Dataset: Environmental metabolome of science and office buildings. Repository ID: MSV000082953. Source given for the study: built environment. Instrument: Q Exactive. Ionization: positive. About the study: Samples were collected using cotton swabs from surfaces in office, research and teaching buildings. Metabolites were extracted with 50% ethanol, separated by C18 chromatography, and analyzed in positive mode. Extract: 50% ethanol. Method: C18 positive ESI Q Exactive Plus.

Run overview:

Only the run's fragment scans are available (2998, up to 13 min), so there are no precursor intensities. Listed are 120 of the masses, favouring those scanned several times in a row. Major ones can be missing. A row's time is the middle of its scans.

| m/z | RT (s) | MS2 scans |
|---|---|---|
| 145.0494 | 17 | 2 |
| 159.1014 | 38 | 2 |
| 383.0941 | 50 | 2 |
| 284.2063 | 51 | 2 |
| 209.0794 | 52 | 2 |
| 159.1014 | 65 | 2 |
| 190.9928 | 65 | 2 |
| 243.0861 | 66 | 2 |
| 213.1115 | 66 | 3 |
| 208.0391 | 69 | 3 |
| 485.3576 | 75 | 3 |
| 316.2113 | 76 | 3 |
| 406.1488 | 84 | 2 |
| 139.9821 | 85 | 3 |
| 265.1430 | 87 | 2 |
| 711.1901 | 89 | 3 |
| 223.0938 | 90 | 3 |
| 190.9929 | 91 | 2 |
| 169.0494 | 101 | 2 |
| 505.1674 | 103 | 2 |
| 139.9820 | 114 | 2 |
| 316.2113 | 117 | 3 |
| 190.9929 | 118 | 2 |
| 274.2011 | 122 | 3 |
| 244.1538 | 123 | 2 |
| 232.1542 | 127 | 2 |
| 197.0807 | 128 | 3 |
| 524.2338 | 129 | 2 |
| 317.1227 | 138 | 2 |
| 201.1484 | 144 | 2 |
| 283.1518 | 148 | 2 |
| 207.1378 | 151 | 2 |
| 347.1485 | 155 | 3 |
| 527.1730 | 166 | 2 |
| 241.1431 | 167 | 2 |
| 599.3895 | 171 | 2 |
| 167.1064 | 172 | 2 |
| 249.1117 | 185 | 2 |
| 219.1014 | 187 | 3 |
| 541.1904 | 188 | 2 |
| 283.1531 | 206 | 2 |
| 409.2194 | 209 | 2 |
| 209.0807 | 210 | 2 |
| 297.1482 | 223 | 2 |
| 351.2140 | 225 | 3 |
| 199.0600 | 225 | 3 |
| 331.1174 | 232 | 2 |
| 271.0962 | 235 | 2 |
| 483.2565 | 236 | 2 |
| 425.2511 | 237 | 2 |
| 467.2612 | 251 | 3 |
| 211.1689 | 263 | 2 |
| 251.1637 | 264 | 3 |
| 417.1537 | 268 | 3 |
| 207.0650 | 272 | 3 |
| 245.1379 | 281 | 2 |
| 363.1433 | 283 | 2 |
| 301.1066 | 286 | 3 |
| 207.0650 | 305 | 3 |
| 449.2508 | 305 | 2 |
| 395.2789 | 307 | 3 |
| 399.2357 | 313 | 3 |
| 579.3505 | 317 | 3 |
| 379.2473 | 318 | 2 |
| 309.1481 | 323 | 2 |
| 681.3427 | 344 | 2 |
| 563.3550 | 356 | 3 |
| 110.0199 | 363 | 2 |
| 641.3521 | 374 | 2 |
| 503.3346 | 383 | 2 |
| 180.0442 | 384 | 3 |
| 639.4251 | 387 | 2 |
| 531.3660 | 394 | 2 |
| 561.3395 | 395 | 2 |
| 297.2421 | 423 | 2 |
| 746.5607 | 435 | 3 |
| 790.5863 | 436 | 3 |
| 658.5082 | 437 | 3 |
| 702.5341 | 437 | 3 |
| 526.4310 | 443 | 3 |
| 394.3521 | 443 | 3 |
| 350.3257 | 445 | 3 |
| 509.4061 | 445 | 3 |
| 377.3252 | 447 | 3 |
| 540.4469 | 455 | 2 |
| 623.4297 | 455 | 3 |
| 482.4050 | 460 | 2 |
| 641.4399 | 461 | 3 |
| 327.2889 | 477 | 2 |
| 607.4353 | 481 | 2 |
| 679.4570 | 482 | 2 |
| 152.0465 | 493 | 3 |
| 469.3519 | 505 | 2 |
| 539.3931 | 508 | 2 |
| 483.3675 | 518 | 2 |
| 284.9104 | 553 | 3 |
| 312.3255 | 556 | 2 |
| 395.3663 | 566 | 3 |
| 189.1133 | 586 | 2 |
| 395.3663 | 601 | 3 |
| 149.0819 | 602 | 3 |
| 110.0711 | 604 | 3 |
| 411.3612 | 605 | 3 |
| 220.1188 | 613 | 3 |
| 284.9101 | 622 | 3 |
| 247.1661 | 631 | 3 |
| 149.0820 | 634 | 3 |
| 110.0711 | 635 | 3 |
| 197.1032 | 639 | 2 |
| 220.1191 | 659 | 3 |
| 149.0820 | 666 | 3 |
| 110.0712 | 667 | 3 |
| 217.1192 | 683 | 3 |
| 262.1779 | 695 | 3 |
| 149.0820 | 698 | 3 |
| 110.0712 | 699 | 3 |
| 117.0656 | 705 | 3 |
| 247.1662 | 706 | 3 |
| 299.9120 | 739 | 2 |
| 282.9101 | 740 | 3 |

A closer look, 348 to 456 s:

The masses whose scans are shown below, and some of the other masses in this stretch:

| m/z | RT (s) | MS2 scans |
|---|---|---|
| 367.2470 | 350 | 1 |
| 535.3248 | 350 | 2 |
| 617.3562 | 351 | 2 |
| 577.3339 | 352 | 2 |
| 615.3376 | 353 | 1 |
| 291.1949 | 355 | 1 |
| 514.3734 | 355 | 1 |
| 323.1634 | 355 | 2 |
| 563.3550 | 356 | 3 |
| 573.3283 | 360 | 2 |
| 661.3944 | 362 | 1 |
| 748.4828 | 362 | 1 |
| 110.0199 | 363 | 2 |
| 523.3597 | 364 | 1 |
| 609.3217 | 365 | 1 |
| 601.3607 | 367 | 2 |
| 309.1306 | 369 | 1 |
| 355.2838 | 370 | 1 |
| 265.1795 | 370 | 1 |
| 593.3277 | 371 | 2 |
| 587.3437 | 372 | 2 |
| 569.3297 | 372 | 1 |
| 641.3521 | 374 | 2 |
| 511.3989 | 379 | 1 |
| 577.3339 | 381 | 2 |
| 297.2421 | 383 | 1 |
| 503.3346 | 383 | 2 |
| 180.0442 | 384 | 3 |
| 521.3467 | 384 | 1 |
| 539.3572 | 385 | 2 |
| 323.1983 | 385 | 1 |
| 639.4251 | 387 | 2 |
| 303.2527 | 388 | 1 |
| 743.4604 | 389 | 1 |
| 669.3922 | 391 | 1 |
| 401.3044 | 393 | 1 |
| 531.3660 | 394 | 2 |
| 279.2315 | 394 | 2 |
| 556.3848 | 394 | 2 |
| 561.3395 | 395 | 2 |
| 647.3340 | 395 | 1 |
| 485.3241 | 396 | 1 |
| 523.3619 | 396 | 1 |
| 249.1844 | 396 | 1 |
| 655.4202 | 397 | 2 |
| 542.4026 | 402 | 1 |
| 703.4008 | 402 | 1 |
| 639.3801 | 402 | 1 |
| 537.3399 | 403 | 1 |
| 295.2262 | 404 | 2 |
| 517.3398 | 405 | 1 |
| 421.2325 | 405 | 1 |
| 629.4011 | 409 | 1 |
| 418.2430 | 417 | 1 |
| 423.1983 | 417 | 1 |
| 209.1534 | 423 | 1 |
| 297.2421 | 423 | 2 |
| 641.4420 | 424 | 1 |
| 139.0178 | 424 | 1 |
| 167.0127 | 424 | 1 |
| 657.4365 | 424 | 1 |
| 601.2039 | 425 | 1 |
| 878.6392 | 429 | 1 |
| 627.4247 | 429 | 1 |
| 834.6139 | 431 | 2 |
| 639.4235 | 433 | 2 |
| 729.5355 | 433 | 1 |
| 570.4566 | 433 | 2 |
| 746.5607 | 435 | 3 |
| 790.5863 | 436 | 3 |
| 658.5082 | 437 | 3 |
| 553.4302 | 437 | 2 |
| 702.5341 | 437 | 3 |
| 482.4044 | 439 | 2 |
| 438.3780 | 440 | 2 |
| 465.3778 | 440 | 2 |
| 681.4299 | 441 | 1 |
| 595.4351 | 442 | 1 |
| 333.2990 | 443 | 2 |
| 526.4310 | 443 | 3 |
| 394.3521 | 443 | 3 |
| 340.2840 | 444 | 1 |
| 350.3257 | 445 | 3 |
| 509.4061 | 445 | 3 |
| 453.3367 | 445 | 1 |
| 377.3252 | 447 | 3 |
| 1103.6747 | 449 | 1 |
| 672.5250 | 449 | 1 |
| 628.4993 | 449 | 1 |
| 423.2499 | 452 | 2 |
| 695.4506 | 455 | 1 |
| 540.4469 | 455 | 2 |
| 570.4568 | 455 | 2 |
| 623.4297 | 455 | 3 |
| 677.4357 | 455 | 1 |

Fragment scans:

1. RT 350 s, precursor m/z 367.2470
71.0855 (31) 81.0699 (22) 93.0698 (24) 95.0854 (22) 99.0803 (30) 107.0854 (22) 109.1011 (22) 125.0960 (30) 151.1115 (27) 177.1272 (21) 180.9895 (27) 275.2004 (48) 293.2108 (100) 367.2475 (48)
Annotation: The ion is C21H35O5+. (p = 0.96).
Annotated peaks:
  m/z 367.2475 C21H35O5+ precursor
  m/z 293.2108 C18H29O3+
  m/z 275.2004 C18H27O2+
  m/z 177.1272 C12H17O+
  m/z 151.1115 C10H15O+
  m/z 109.1011 C8H13+
  m/z 107.0854 C8H11+
  m/z 99.0803 C6H11O+
  m/z 95.0854 C7H11+
  m/z 93.0698 C7H9+
  m/z 81.0699 C6H9+
  m/z 71.0855 C5H11+

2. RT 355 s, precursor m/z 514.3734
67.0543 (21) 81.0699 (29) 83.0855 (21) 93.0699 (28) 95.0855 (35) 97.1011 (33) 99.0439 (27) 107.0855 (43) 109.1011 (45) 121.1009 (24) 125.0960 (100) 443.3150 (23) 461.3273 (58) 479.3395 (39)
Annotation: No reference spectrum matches. No confident formula. Small ions: 109.1011 C8H13+, 107.0855 C8H11+, 99.0439 C5H7O2+, 97.1011 C7H13+, 95.0855 C7H11+, 93.0699 C7H9+, 83.0855 C6H11+, 81.0699 C6H9+, 67.0543 C5H7+.

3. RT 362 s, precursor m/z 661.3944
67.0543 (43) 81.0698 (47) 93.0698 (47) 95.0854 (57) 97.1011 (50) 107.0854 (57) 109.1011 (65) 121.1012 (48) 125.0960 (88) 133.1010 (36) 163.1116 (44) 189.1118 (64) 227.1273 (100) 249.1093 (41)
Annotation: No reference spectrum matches. Ranked ion formulas (unconfirmed): C37H57O10+ 0.74. The first would be C37H56O10 as [M+H]+. Assuming C37H57O10+: fragment formulas: 227.1273 C12H19O4+, 189.1118 C9H17O4+, 163.1116 C11H15O+, 133.1010 C10H13+, 109.1011 C8H13+, 107.0854 C8H11+, 97.1011 C7H13+, 95.0854 C7H11+, 93.0698 C7H9+, 81.0698 C6H9+, 67.0543 C5H7+.

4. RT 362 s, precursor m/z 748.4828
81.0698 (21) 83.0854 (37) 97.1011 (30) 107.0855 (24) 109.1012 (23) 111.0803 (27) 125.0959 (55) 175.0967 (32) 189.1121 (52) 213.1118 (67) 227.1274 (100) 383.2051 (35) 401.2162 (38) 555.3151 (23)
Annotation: Ion C38H70NO13+, likely [M+NH4]+ of C38H66O13; structure open. (p = 0.77).
Annotated peaks:
  m/z 401.2162 C20H33O8+
  m/z 383.2051 C20H31O7+
  m/z 227.1274 C12H19O4+
  m/z 213.1118 C11H17O4+
  m/z 189.1121 C9H17O4+
  m/z 175.0967 C8H15O4+
  m/z 111.0803 C7H11O+
  m/z 109.1012 C8H13+
  m/z 107.0855 C8H11+
  m/z 97.1011 C7H13+
  m/z 83.0854 C6H11+
  m/z 81.0698 C6H9+

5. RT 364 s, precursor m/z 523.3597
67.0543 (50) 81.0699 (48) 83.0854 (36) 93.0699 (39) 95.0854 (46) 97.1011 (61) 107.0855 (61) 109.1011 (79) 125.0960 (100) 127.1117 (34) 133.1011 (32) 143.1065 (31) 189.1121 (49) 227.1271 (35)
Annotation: Ion formula probably C30H51O7+. (p = 0.73).
Annotated peaks:
  m/z 227.1271 C12H19O4+
  m/z 189.1121 C9H17O4+
  m/z 143.1065 C8H15O2+
  m/z 133.1011 C10H13+
  m/z 127.1117 C8H15O+
  m/z 109.1011 C8H13+
  m/z 107.0855 C8H11+
  m/z 97.1011 C7H13+
  m/z 95.0854 C7H11+
  m/z 93.0699 C7H9+
  m/z 83.0854 C6H11+
  m/z 81.0699 C6H9+
  m/z 67.0543 C5H7+

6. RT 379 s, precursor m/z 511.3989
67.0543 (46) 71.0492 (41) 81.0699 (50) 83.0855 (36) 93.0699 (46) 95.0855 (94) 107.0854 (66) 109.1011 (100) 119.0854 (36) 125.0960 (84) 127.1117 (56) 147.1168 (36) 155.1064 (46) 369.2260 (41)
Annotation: Ion C30H55O6+, likely [M+H]+ of C30H54O6; structure open. (p = 0.92). Likely class: Prenol lipids.
Annotated peaks:
  m/z 369.2260 C20H33O6+
  m/z 155.1064 C9H15O2+
  m/z 147.1168 C11H15+
  m/z 127.1117 C8H15O+
  m/z 119.0854 C9H11+
  m/z 109.1011 C8H13+
  m/z 107.0854 C8H11+
  m/z 95.0855 C7H11+
  m/z 93.0699 C7H9+
  m/z 83.0855 C6H11+
  m/z 81.0699 C6H9+
  m/z 71.0492 C4H7O+
  m/z 67.0543 C5H7+

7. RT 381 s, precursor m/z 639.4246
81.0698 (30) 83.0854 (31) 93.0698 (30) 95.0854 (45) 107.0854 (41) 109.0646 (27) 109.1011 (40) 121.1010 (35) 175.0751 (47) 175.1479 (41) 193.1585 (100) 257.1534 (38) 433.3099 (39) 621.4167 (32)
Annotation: Ion C39H59O7+; neutral C39H58O7, RDBE 11; structure open.
Annotated peaks:
  m/z 433.3099 C30H41O2+
  m/z 257.1534 C17H21O2+
  m/z 193.1585 C13H21O+
  m/z 175.1479 C13H19+
  m/z 175.0751 C11H11O2+
  m/z 109.1011 C8H13+
  m/z 109.0646 C7H9O+
  m/z 107.0854 C8H11+
  m/z 95.0854 C7H11+
  m/z 93.0698 C7H9+
  m/z 83.0854 C6H11+
  m/z 81.0698 C6H9+

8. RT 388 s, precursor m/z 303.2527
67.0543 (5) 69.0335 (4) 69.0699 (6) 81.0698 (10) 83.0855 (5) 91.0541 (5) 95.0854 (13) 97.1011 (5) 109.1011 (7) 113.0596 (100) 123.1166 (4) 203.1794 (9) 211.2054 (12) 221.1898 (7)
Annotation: Ion C17H35O4+, likely [M+H]+ of C17H34O4; structure open. (p = 0.93).
Annotated peaks:
  m/z 221.1898 C15H25O+
  m/z 211.2054 C14H27O+
  m/z 203.1794 C15H23+
  m/z 123.1166 C9H15+
  m/z 113.0596 C6H9O2+
  m/z 109.1011 C8H13+
  m/z 97.1011 C7H13+
  m/z 95.0854 C7H11+
  m/z 91.0541 C7H7+
  m/z 83.0855 C6H11+
  m/z 81.0698 C6H9+
  m/z 69.0699 C5H9+
  m/z 69.0335 C4H5O+
  m/z 67.0543 C5H7+

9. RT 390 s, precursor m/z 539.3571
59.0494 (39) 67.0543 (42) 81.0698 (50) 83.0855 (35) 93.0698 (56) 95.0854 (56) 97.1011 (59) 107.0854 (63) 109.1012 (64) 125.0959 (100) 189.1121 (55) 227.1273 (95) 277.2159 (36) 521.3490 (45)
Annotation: Ion formula probably C30H51O8+. (p = 0.88).
Annotated peaks:
  m/z 277.2159 C18H29O2+
  m/z 227.1273 C12H19O4+
  m/z 189.1121 C9H17O4+
  m/z 109.1012 C8H13+
  m/z 107.0854 C8H11+
  m/z 97.1011 C7H13+
  m/z 95.0854 C7H11+
  m/z 93.0698 C7H9+
  m/z 83.0855 C6H11+
  m/z 81.0698 C6H9+
  m/z 67.0543 C5H7+
  m/z 59.0494 C3H7O+

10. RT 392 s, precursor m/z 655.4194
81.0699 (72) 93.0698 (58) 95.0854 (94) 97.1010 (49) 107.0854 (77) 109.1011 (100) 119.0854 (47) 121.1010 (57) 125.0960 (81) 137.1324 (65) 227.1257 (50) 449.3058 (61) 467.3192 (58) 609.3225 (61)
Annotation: Ion C39H59O8+; neutral C39H58O8, RDBE 11; structure open.
Annotated peaks:
  m/z 449.3058 C30H41O3+
  m/z 137.1324 C10H17+
  m/z 119.0854 C9H11+
  m/z 109.1011 C8H13+
  m/z 107.0854 C8H11+
  m/z 97.1010 C7H13+
  m/z 95.0854 C7H11+
  m/z 93.0698 C7H9+
  m/z 81.0699 C6H9+

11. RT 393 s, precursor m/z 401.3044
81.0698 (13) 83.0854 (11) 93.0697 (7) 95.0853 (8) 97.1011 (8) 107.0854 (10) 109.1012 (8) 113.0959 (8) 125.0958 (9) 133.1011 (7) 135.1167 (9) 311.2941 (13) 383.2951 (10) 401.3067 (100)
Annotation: Ion formula probably C26H41O3+. (p = 0.88).
Annotated peaks:
  m/z 401.3067 C26H41O3+ precursor
  m/z 383.2951 C26H39O2+
  m/z 135.1167 C10H15+
  m/z 133.1011 C10H13+
  m/z 113.0959 C7H13O+
  m/z 109.1012 C8H13+
  m/z 107.0854 C8H11+
  m/z 97.1011 C7H13+
  m/z 95.0853 C7H11+
  m/z 93.0697 C7H9+
  m/z 83.0854 C6H11+
  m/z 81.0698 C6H9+
Ranked candidates for C26H40O3 [M+H]+:
  Inecalcitol, CC(CC#CC(C)(C)O)C1CCC2C(=CC=C3CC(O)CC(O)C3)CCCC21C: 0.21
  CCC(=O)CCC(C)C1CCC2C3C(=O)C=C4CC(O)CCC4(C)C3CCC12C (in silico): 0.05
  CC(=O)C(C)CC(C)C1CCC2C3C(=O)CC4CC(=O)CCC4(C)C3CCC12C: 0.05
  CC=C1C(=O)C2C(CCC3(C)C(C(C)CCC=O)CCC23)C2(C)CCC(O)CC12: 0.04
  something else: 0.65

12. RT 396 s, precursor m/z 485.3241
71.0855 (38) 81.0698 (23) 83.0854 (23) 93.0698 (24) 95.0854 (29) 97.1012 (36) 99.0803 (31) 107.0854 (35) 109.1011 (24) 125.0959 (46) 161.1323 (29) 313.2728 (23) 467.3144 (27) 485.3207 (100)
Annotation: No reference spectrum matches. Ranked ion formulas (unconfirmed): C30H45O5+ 0.81. Assuming C30H45O5+: assigned product ions: 467.3144 C30H43O4+, 313.2728 C19H37O3+, 161.1323 C12H17+, 109.1011 C8H13+, 107.0854 C8H11+, 99.0803 C6H11O+, 97.1012 C7H13+, 95.0854 C7H11+, 93.0698 C7H9+, 83.0854 C6H11+, 81.0698 C6H9+, 71.0855 C5H11+. Neutral losses: H2O to 467.3144.

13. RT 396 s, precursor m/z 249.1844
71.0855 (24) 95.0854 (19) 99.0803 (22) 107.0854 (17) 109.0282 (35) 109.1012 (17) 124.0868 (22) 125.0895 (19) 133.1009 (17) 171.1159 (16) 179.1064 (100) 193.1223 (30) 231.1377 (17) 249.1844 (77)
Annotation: The ion is C16H25O2+. (p = 0.99).
Annotated peaks:
  m/z 249.1844 C16H25O2+ precursor
  m/z 193.1223 C12H17O2+
  m/z 179.1064 C11H15O2+
  m/z 171.1159 C13H15+
  m/z 133.1009 C10H13+
  m/z 109.1012 C8H13+
  m/z 109.0282 C6H5O2+
  m/z 107.0854 C8H11+
  m/z 99.0803 C6H11O+
  m/z 95.0854 C7H11+
  m/z 71.0855 C5H11+

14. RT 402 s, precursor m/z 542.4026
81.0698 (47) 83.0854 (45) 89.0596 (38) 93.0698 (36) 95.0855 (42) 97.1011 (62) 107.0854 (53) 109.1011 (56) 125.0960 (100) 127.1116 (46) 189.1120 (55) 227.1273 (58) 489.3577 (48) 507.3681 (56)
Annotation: Tentatively CC(CO)C1CCC(C)(C2CCC(C)(C3CCC(C4(C)CCC(C5(C)CCC(C(C)(C)O)O5)O4)O3)O2)O1 or a related isomer (C30H52O7, [M+NH4]+). (p = 0.50).
Annotated peaks:
  m/z 507.3681 C30H51O6+
  m/z 489.3577 C30H49O5+
  m/z 227.1273 C12H19O4+
  m/z 189.1120 C9H17O4+
  m/z 127.1116 C8H15O+
  m/z 109.1011 C8H13+
  m/z 107.0854 C8H11+
  m/z 97.1011 C7H13+
  m/z 95.0855 C7H11+
  m/z 93.0698 C7H9+
  m/z 83.0854 C6H11+
  m/z 81.0698 C6H9+

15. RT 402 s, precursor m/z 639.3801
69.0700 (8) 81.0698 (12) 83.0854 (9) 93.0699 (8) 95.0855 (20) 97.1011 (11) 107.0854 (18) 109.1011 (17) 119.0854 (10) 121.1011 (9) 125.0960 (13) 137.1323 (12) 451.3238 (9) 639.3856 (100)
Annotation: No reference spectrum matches. Ranked ion formulas (unconfirmed): C28H55N4O12+ 0.08. Small ions: 137.1323 C10H17+, 119.0854 C9H11+, 109.1011 C8H13+, 107.0854 C8H11+, 97.1011 C7H13+, 95.0855 C7H11+, 93.0699 C7H9+, 83.0854 C6H11+, 81.0698 C6H9+, 69.0700 C5H9+.

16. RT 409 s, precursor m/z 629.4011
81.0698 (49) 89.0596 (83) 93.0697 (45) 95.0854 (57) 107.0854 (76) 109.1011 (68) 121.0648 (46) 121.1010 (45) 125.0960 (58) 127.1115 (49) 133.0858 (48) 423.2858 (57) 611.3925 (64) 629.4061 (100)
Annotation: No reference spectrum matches. Ranked ion formulas (unconfirmed): C35H58NaO8+ 0.55; C32H57N2O10+ 0.22. The first would be C35H58O8 as [M+Na]+. Assuming C35H58NaO8+: peaks explained: 611.3925 C35H56NaO7+, 423.2858 C26H40NaO3+, 127.1115 C8H15O+, 121.0648 C8H9O+, 109.1011 C8H13+, 107.0854 C8H11+, 95.0854 C7H11+, 93.0697 C7H9+, 81.0698 C6H9+.

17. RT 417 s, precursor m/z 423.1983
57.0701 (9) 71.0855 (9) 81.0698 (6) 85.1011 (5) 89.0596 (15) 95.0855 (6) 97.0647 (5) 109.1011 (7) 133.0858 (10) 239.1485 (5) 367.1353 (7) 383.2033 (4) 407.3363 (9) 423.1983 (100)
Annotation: Ion C20H32NaO8+, likely [M+Na]+ of C20H32O8; structure open. (p = 0.92). Likely class: Carboxylic acids and derivatives. Another ion of the same compound would help confirm this.
Annotated peaks:
  m/z 423.1983 C20H32NaO8+ precursor
  m/z 367.1353 C16H24NaO8+
  m/z 239.1485 C10H23O6+
  m/z 133.0858 C6H13O3+
  m/z 109.1011 C8H13+
  m/z 97.0647 C6H9O+
  m/z 95.0855 C7H11+
  m/z 89.0596 C4H9O2+
  m/z 85.1011 C6H13+
  m/z 81.0698 C6H9+
  m/z 71.0855 C5H11+
  m/z 57.0701 C4H9+

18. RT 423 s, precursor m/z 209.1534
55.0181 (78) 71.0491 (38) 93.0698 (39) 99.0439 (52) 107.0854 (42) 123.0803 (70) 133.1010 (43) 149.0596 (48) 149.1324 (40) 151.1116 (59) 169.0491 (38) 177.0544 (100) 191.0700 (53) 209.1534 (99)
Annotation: The ion is C13H21O2+. (p = 1.00).
Annotated peaks:
  m/z 209.1534 C13H21O2+ precursor
  m/z 151.1116 C10H15O+
  m/z 149.1324 C11H17+
  m/z 133.1010 C10H13+
  m/z 123.0803 C8H11O+
  m/z 107.0854 C8H11+
  m/z 99.0439 C5H7O2+
  m/z 93.0698 C7H9+
  m/z 71.0491 C4H7O+
  m/z 55.0181 C3H3O+

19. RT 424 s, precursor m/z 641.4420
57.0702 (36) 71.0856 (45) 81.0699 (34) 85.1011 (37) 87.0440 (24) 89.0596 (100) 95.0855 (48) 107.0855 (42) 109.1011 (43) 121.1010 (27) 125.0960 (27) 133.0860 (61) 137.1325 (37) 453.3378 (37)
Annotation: Ion formula probably C39H61O7+. (p = 0.59).
Annotated peaks:
  m/z 137.1325 C10H17+
  m/z 109.1011 C8H13+
  m/z 107.0855 C8H11+
  m/z 95.0855 C7H11+
  m/z 87.0440 C4H7O2+
  m/z 85.1011 C6H13+
  m/z 81.0699 C6H9+
  m/z 71.0856 C5H11+
  m/z 57.0702 C4H9+

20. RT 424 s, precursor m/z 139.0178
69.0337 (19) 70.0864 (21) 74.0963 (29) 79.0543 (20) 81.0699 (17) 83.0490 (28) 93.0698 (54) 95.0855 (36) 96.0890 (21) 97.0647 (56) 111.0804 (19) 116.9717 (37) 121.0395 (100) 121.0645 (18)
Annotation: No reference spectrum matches. No confident formula.

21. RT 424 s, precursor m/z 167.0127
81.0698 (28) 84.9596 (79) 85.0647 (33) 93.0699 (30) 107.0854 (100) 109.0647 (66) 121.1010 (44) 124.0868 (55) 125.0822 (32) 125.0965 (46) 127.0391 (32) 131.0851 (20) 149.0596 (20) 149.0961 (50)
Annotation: Likely calcium adduct ion: CaC5H7N2O2+. This scan alone may not settle the call. (p = 0.87)

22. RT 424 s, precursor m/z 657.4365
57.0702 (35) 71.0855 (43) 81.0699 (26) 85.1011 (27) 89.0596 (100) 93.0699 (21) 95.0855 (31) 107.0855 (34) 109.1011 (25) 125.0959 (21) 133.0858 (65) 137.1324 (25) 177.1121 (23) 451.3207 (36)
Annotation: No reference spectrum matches. Ranked ion formulas (unconfirmed): C39H61O8+ 0.81. The first would be C39H60O8 as [M+H]+. Assuming C39H61O8+: assigned ions: 451.3207 C30H43O3+, 137.1324 C10H17+, 109.1011 C8H13+, 107.0855 C8H11+, 95.0855 C7H11+, 93.0699 C7H9+, 85.1011 C6H13+, 81.0699 C6H9+, 71.0855 C5H11+, 57.0702 C4H9+.

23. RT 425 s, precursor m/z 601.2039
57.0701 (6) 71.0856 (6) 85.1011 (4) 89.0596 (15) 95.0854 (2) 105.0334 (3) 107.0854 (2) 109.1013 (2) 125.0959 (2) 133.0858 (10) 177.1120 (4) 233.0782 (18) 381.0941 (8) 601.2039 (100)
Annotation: Ion C32H34NaO10+, likely [M+Na]+ of C32H34O10; structure open. Another ion of the same compound would help confirm this. (p = 0.79).
Annotated peaks:
  m/z 601.2039 C32H34NaO10+ precursor
  m/z 381.0941 C19H18NaO7+
  m/z 233.0782 C11H14NaO4+
  m/z 177.1120 C8H17O4+
  m/z 133.0858 C6H13O3+
  m/z 109.1013 C8H13+
  m/z 107.0854 C8H11+
  m/z 105.0334 C7H5O+
  m/z 95.0854 C7H11+
  m/z 89.0596 C4H9O2+
  m/z 85.1011 C6H13+
  m/z 71.0856 C5H11+
  m/z 57.0701 C4H9+

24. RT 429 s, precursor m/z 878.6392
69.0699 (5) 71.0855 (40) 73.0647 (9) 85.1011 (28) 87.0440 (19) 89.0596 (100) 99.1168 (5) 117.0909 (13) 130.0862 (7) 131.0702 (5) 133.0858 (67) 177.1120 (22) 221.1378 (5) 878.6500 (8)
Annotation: Tentatively CCCCCCCCCCCCCOCCOCCOCCOCCOCCOCCOCCOCCOCCOCCOCCOCCOCCOCCOCCO or a related isomer (C43H88O16, [M+NH4]+). (p = 0.51).
Annotated peaks:
  m/z 878.6500 C43H92NO16+ precursor
  m/z 221.1378 C10H21O5+
  m/z 177.1120 C8H17O4+
  m/z 133.0858 C6H13O3+
  m/z 131.0702 C6H11O3+
  m/z 117.0909 C6H13O2+
  m/z 99.1168 C7H15+
  m/z 89.0596 C4H9O2+
  m/z 87.0440 C4H7O2+
  m/z 85.1011 C6H13+
  m/z 73.0647 C4H9O+
  m/z 71.0855 C5H11+
  m/z 69.0699 C5H9+
Ranked candidates for C43H88O16 [M+NH4]+:
  CCCCCCCCCCCCCOCCOCCOCCOCCOCCOCCOCCOCCOCCOCCOCCOCCOCCOCCOCCO: 0.28
  CC(C)CCCCCCCCCCOCCOCCOCCOCCOCCOCCOCCOCCOCCOCCOCCOCCOCCOCCOCCO: 0.07
  something else: 0.65

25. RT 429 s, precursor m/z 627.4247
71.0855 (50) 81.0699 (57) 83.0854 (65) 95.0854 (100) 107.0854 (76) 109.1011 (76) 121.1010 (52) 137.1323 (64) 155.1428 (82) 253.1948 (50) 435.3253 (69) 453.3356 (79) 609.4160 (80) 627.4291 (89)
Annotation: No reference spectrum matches. No confident formula. Small ions: 155.1428 C10H19O+, 137.1323 C10H17+, 109.1011 C8H13+, 107.0854 C8H11+, 95.0854 C7H11+, 83.0854 C6H11+, 81.0699 C6H9+, 71.0855 C5H11+.

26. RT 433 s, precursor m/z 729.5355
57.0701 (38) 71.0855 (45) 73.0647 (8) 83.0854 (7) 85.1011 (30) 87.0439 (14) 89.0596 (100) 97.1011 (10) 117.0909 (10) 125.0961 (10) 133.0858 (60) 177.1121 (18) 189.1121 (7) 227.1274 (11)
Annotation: The ion is C37H77O13+. (p = 0.99). Likely class: Organooxygen compounds.
Annotated peaks:
  m/z 227.1274 C12H19O4+
  m/z 189.1121 C9H17O4+
  m/z 177.1121 C8H17O4+
  m/z 133.0858 C6H13O3+
  m/z 117.0909 C6H13O2+
  m/z 97.1011 C7H13+
  m/z 89.0596 C4H9O2+
  m/z 87.0439 C4H7O2+
  m/z 85.1011 C6H13+
  m/z 83.0854 C6H11+
  m/z 73.0647 C4H9O+
  m/z 71.0855 C5H11+
  m/z 57.0701 C4H9+

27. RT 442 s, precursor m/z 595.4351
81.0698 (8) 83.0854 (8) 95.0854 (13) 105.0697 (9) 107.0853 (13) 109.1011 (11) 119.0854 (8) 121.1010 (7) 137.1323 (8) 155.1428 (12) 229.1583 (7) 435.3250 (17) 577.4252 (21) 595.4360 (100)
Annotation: The ion is best explained as C38H59O5+.
Annotated peaks:
  m/z 595.4360 C38H59O5+ precursor
  m/z 577.4252 C38H57O4+
  m/z 435.3250 C30H43O2+
  m/z 229.1583 C16H21O+
  m/z 155.1428 C10H19O+
  m/z 137.1323 C10H17+
  m/z 119.0854 C9H11+
  m/z 109.1011 C8H13+
  m/z 107.0853 C8H11+
  m/z 105.0697 C8H9+
  m/z 95.0854 C7H11+
  m/z 83.0854 C6H11+
  m/z 81.0698 C6H9+

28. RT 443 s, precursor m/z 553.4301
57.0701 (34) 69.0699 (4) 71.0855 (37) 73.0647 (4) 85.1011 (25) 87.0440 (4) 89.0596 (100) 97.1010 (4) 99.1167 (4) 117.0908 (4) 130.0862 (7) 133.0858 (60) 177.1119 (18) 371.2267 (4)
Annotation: Ion C29H61O9+, likely [M+H]+ of C29H60O9; structure open. (p = 0.98). Likely class: Organooxygen compounds.
Annotated peaks:
  m/z 371.2267 C16H35O9+
  m/z 177.1119 C8H17O4+
  m/z 133.0858 C6H13O3+
  m/z 99.1167 C7H15+
  m/z 97.1010 C7H13+
  m/z 89.0596 C4H9O2+
  m/z 87.0440 C4H7O2+
  m/z 85.1011 C6H13+
  m/z 73.0647 C4H9O+
  m/z 71.0855 C5H11+
  m/z 57.0701 C4H9+
Ranked candidates for C29H60O9 [M+H]+:
  CCCCCCCCCCCCCOCCOCCOCCOCCOCCOCCOCCOCCO: 0.27
  CCCCCCC(C)CCCCCOCCOCCOCCOCCOCCOCCOCCOCCO (in silico): 0.03
  something else: 0.70

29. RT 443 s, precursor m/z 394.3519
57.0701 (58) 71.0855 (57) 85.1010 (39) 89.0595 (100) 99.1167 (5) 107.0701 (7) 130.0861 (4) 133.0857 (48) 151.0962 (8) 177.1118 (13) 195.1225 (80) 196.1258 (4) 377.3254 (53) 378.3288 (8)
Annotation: Ion C21H48NO5+, likely [M+NH4]+ of C21H44O5; structure open. (p = 0.99). Likely class: Organooxygen compounds.
Annotated peaks:
  m/z 377.3254 C21H45O5+
  m/z 195.1225 C8H19O5+
  m/z 151.0962 C6H15O4+
  m/z 107.0701 C4H11O3+
  m/z 99.1167 C7H15+
  m/z 85.1010 C6H13+
  m/z 71.0855 C5H11+
  m/z 57.0701 C4H9+

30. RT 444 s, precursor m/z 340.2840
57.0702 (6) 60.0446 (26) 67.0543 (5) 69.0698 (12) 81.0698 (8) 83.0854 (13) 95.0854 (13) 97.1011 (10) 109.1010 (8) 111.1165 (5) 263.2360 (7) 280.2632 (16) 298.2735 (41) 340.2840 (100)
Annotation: Ion C20H38NO3+, likely [M+H]+ of C20H37NO3; structure open. (p = 0.80).
Annotated peaks:
  m/z 340.2840 C20H38NO3+ precursor
  m/z 298.2735 C18H36NO2+
  m/z 280.2632 C18H34NO+
  m/z 263.2360 C18H31O+
  m/z 111.1165 C8H15+
  m/z 109.1010 C8H13+
  m/z 97.1011 C7H13+
  m/z 95.0854 C7H11+
  m/z 83.0854 C6H11+
  m/z 81.0698 C6H9+
  m/z 69.0698 C5H9+
  m/z 67.0543 C5H7+
  m/z 60.0446 C2H6NO+
  m/z 57.0702 C4H9+

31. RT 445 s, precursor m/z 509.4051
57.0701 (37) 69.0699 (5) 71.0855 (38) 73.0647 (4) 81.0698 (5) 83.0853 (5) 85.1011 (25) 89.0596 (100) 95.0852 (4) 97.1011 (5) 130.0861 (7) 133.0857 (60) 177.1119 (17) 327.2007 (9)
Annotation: Ion C27H57O8+, likely [M+H]+ of C27H56O8; structure open. (p = 0.98). Likely class: Organooxygen compounds.
Annotated peaks:
  m/z 327.2007 C14H31O8+
  m/z 97.1011 C7H13+
  m/z 85.1011 C6H13+
  m/z 83.0853 C6H11+
  m/z 81.0698 C6H9+
  m/z 73.0647 C4H9O+
  m/z 71.0855 C5H11+
  m/z 69.0699 C5H9+
  m/z 57.0701 C4H9+

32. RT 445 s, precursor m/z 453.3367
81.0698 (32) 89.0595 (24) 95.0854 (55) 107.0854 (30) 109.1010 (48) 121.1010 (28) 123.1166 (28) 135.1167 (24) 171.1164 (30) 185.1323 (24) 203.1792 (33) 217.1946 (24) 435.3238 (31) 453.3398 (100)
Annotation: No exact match. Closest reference: Beta-Boswellic acid, CC1CCC2(C)CCC3(C)C(=CCC4C5(C)CCC(O)C(C)(C(=O)O)C5CCC43C)C2C1C ([M+H-H2O]+ 439.3571), shifted by +13.9793 (+O -H2). (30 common, 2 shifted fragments) Ion formula C30H45O3+. The formula is firmer than the structure.
Annotated peaks:
  m/z 453.3398 C30H45O3+ precursor
  m/z 217.1946 C16H25+
  m/z 203.1792 C15H23+
  m/z 135.1167 C10H15+
  m/z 123.1166 C9H15+
  m/z 109.1010 C8H13+
  m/z 107.0854 C8H11+
  m/z 95.0854 C7H11+
  m/z 81.0698 C6H9+

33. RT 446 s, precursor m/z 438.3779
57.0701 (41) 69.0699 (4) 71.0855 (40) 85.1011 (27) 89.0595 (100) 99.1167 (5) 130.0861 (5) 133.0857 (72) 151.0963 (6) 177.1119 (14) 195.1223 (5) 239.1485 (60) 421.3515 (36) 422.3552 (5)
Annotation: Ion C23H52NO6+, likely [M+NH4]+ of C23H48O6; structure open. (p = 0.99). Likely class: Organooxygen compounds.
Annotated peaks:
  m/z 421.3515 C23H49O6+
  m/z 239.1485 C10H23O6+
  m/z 195.1223 C8H19O5+
  m/z 151.0963 C6H15O4+
  m/z 99.1167 C7H15+
  m/z 85.1011 C6H13+
  m/z 71.0855 C5H11+
  m/z 57.0701 C4H9+

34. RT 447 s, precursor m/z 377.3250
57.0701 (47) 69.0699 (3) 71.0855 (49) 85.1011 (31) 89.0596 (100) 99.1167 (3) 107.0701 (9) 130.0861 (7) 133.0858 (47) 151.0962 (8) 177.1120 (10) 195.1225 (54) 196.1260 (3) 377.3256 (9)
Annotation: Elutes with scan 29, and together they fit one molecule, C21H44O5, as [M+NH4]+ there and [M+H]+ here. Tentatively 2-[2-[2-(2-tridecoxyethoxy)ethoxy]ethoxy]ethanol, CCCCCCCCCCCCCOCCOCCOCCOCCO or a related isomer (C21H44O5, [M+H]+). (p = 0.58).
Annotated peaks:
  m/z 377.3256 C21H45O5+ precursor
  m/z 195.1225 C8H19O5+
  m/z 151.0962 C6H15O4+
  m/z 107.0701 C4H11O3+
  m/z 85.1011 C6H13+
  m/z 71.0855 C5H11+
  m/z 57.0701 C4H9+

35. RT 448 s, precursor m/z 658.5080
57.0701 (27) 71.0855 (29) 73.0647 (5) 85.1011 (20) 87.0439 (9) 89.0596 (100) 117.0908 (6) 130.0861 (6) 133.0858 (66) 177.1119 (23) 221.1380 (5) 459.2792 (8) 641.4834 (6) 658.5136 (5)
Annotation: The ion is C33H72NO11+. (p = 1.00). Likely class: Organooxygen compounds.
Annotated peaks:
  m/z 658.5136 C33H72NO11+ precursor
  m/z 641.4834 C33H69O11+
  m/z 459.2792 C20H43O11+
  m/z 221.1380 C10H21O5+
  m/z 177.1119 C8H17O4+
  m/z 133.0858 C6H13O3+
  m/z 117.0908 C6H13O2+
  m/z 89.0596 C4H9O2+
  m/z 87.0439 C4H7O2+
  m/z 85.1011 C6H13+
  m/z 73.0647 C4H9O+
  m/z 71.0855 C5H11+
  m/z 57.0701 C4H9+

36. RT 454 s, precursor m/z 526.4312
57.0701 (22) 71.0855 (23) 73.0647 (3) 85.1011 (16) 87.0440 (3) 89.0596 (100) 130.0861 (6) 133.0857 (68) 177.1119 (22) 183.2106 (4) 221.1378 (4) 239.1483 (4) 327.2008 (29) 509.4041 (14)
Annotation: Comes out with scan 31, and together they fit one molecule, C27H56O8, as [M+H]+ there and [M+NH4]+ here. Tentatively CCCCCCCCCCCCCOCCOCCOCCOCCOCCOCCOCCO or a related isomer (C27H56O8, [M+NH4]+). (p = 0.69). Likely class: Organooxygen compounds.
Annotated peaks:
  m/z 509.4041 C27H57O8+
  m/z 327.2008 C14H31O8+
  m/z 183.2106 C13H27+
  m/z 85.1011 C6H13+
  m/z 71.0855 C5H11+
  m/z 57.0701 C4H9+

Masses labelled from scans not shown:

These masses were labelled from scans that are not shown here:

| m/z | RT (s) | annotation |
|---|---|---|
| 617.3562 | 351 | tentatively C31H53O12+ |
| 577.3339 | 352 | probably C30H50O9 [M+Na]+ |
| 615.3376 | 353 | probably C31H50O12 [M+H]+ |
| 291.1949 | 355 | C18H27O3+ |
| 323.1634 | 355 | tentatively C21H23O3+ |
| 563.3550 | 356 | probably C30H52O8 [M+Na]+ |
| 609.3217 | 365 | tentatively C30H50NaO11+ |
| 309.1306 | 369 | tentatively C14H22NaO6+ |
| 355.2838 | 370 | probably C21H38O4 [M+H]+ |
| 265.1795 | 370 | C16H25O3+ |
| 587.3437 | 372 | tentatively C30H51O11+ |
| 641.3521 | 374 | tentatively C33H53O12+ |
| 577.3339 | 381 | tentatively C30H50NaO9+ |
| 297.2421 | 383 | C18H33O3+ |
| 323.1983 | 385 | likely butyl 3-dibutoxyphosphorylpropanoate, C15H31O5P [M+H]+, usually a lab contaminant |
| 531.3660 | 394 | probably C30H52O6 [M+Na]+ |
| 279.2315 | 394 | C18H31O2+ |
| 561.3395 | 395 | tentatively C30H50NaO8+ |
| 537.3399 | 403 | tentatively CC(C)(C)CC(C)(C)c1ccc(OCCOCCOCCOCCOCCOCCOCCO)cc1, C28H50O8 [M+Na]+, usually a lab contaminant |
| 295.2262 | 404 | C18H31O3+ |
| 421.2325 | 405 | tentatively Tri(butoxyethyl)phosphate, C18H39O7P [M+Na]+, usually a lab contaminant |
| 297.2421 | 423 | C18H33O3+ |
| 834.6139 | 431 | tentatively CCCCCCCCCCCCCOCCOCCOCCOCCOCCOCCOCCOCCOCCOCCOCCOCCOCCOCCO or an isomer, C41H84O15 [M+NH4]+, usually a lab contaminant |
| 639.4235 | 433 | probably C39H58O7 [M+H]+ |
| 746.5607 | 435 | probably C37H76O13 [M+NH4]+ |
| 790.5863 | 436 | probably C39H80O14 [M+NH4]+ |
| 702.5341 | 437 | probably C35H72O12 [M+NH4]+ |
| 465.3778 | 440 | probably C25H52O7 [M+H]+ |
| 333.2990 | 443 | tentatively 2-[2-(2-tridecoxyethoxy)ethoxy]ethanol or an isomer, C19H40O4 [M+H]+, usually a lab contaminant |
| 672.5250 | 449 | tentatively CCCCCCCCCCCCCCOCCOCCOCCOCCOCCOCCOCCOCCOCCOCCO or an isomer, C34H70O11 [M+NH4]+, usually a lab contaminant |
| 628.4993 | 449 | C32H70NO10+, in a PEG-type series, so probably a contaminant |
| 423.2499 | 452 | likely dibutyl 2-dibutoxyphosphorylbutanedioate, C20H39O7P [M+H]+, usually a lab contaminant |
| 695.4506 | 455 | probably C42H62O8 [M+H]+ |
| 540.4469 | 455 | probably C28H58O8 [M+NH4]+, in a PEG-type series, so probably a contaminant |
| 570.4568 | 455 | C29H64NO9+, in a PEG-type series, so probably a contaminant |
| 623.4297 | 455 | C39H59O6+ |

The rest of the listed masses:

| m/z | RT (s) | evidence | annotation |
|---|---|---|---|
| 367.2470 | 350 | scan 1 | C21H35O5+ |
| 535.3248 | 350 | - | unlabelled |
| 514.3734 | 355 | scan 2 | unlabelled |
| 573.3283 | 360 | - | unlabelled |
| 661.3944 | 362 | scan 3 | unlabelled |
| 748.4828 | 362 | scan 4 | probably C38H66O13 [M+NH4]+ |
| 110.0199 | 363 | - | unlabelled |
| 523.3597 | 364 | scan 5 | tentatively C30H51O7+ |
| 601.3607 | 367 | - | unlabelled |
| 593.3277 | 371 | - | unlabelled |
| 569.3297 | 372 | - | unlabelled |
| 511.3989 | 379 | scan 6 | probably C30H54O6 [M+H]+ |
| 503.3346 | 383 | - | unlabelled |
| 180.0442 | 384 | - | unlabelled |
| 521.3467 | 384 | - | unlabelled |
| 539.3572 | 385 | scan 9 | tentatively C30H51O8+ |
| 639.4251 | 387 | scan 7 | C39H59O7+ |
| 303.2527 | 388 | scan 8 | probably C17H34O4 [M+H]+ |
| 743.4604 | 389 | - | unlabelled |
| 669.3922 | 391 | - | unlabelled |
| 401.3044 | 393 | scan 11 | tentatively C26H41O3+ |
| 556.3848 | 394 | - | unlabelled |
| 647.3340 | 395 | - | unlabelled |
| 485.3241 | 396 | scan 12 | unlabelled |
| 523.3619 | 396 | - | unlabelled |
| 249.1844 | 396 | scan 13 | C16H25O2+ |
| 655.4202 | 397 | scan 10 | C39H59O8+ |
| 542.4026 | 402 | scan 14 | tentatively CC(CO)C1CCC(C)(C2CCC(C)(C3CCC(C4(C)CCC(C5(C)CCC(C(C)(C)O)O5)O4)O3)O2)O1 or an isomer, C30H52O7 [M+NH4]+ |
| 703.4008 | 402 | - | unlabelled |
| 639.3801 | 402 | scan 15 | unlabelled |
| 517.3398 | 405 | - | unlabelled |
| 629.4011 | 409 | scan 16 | unlabelled |
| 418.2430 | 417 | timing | probably [M+NH4]+ of the molecule that gives 423.1983 (C20H32O8) |
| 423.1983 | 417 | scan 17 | probably C20H32O8 [M+Na]+ |
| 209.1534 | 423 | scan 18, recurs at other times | C13H21O2+ (perhaps background, or a peak's tail) |
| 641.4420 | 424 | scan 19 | tentatively C39H61O7+ |
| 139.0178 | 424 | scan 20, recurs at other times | unlabelled (perhaps background, or a peak's tail) |
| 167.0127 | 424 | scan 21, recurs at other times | probably a calcium adduct ion (perhaps background, or a peak's tail) |
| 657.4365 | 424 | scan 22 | unlabelled |
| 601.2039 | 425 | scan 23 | probably C32H34O10 [M+Na]+ |
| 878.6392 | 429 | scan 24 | tentatively CCCCCCCCCCCCCOCCOCCOCCOCCOCCOCCOCCOCCOCCOCCOCCOCCOCCOCCOCCO or an isomer, C43H88O16 [M+NH4]+, usually a lab contaminant |
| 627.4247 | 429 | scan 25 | unlabelled |
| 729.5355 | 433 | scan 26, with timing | probably [M+H]+ of the molecule that gives 746.5607 (C37H76O13) |
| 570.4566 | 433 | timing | probably [M+NH4]+ of the molecule that gives 553.4302 (C29H60O9) |
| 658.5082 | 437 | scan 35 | C33H72NO11+ |
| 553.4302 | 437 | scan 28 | probably C29H60O9 [M+H]+ |
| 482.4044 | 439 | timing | probably [M+NH4]+ of the molecule that gives 465.3778 (C25H52O7) |
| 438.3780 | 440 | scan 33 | probably C23H48O6 [M+NH4]+, in a PEG-type series, so probably a contaminant |
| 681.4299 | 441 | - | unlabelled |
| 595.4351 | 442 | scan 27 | C38H59O5+ |
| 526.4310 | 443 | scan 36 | tentatively CCCCCCCCCCCCCOCCOCCOCCOCCOCCOCCOCCO or an isomer, C27H56O8 [M+NH4]+, usually a lab contaminant |
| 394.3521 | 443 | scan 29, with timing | probably [M+NH4]+ of the molecule that gives 377.3252 (C21H44O5), usually a lab contaminant |
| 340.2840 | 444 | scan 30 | probably C20H37NO3 [M+H]+ |
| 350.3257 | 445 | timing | probably [M+NH4]+ of the molecule that gives 333.2990 (tentatively 2-[2-(2-tridecoxyethoxy)ethoxy]ethanol or an isomer), usually a lab contaminant |
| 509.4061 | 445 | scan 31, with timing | probably [M+H]+ of the molecule that gives 526.4310 (tentatively CCCCCCCCCCCCCOCCOCCOCCOCCOCCOCCOCCO or an isomer), usually a lab contaminant |
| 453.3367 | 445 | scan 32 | C30H45O3+ |
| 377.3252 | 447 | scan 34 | tentatively 2-[2-[2-(2-tridecoxyethoxy)ethoxy]ethoxy]ethanol or an isomer, C21H44O5 [M+H]+, usually a lab contaminant |
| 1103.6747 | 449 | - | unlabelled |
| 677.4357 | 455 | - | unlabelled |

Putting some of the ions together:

- At 417 s, 2 masses probably come from one molecule, C20H32O8: 423.1983 [M+Na]+ and 418.2430 [M+NH4]+.
- At 435 s, 2 masses probably come from one molecule, C37H76O13: 746.5607 [M+NH4]+ and 729.5355 [M+H]+.
- At 437 s, 2 masses probably come from one molecule, C29H60O9: 553.4302 [M+H]+ and 570.4566 [M+NH4]+.
- At 440 s, 2 masses probably come from one molecule, C25H52O7: 465.3778 [M+H]+ and 482.4044 [M+NH4]+.
- At 443 s, 2 masses probably come from one molecule, tentatively 2-[2-(2-tridecoxyethoxy)ethoxy]ethanol or an isomer (C19H40O4), usually a lab contaminant: 333.2990 [M+H]+ and 350.3257 [M+NH4]+.
- At 443 s, 2 masses probably come from one molecule, tentatively CCCCCCCCCCCCCOCCOCCOCCOCCOCCOCCOCCO or an isomer (C27H56O8), usually a lab contaminant: 526.4310 [M+NH4]+ and 509.4061 [M+H]+.
- At 447 s, 2 masses probably come from one molecule, tentatively 2-[2-[2-(2-tridecoxyethoxy)ethoxy]ethoxy]ethanol or an isomer (C21H44O5), usually a lab contaminant: 377.3252 [M+H]+ and 394.3521 [M+NH4]+.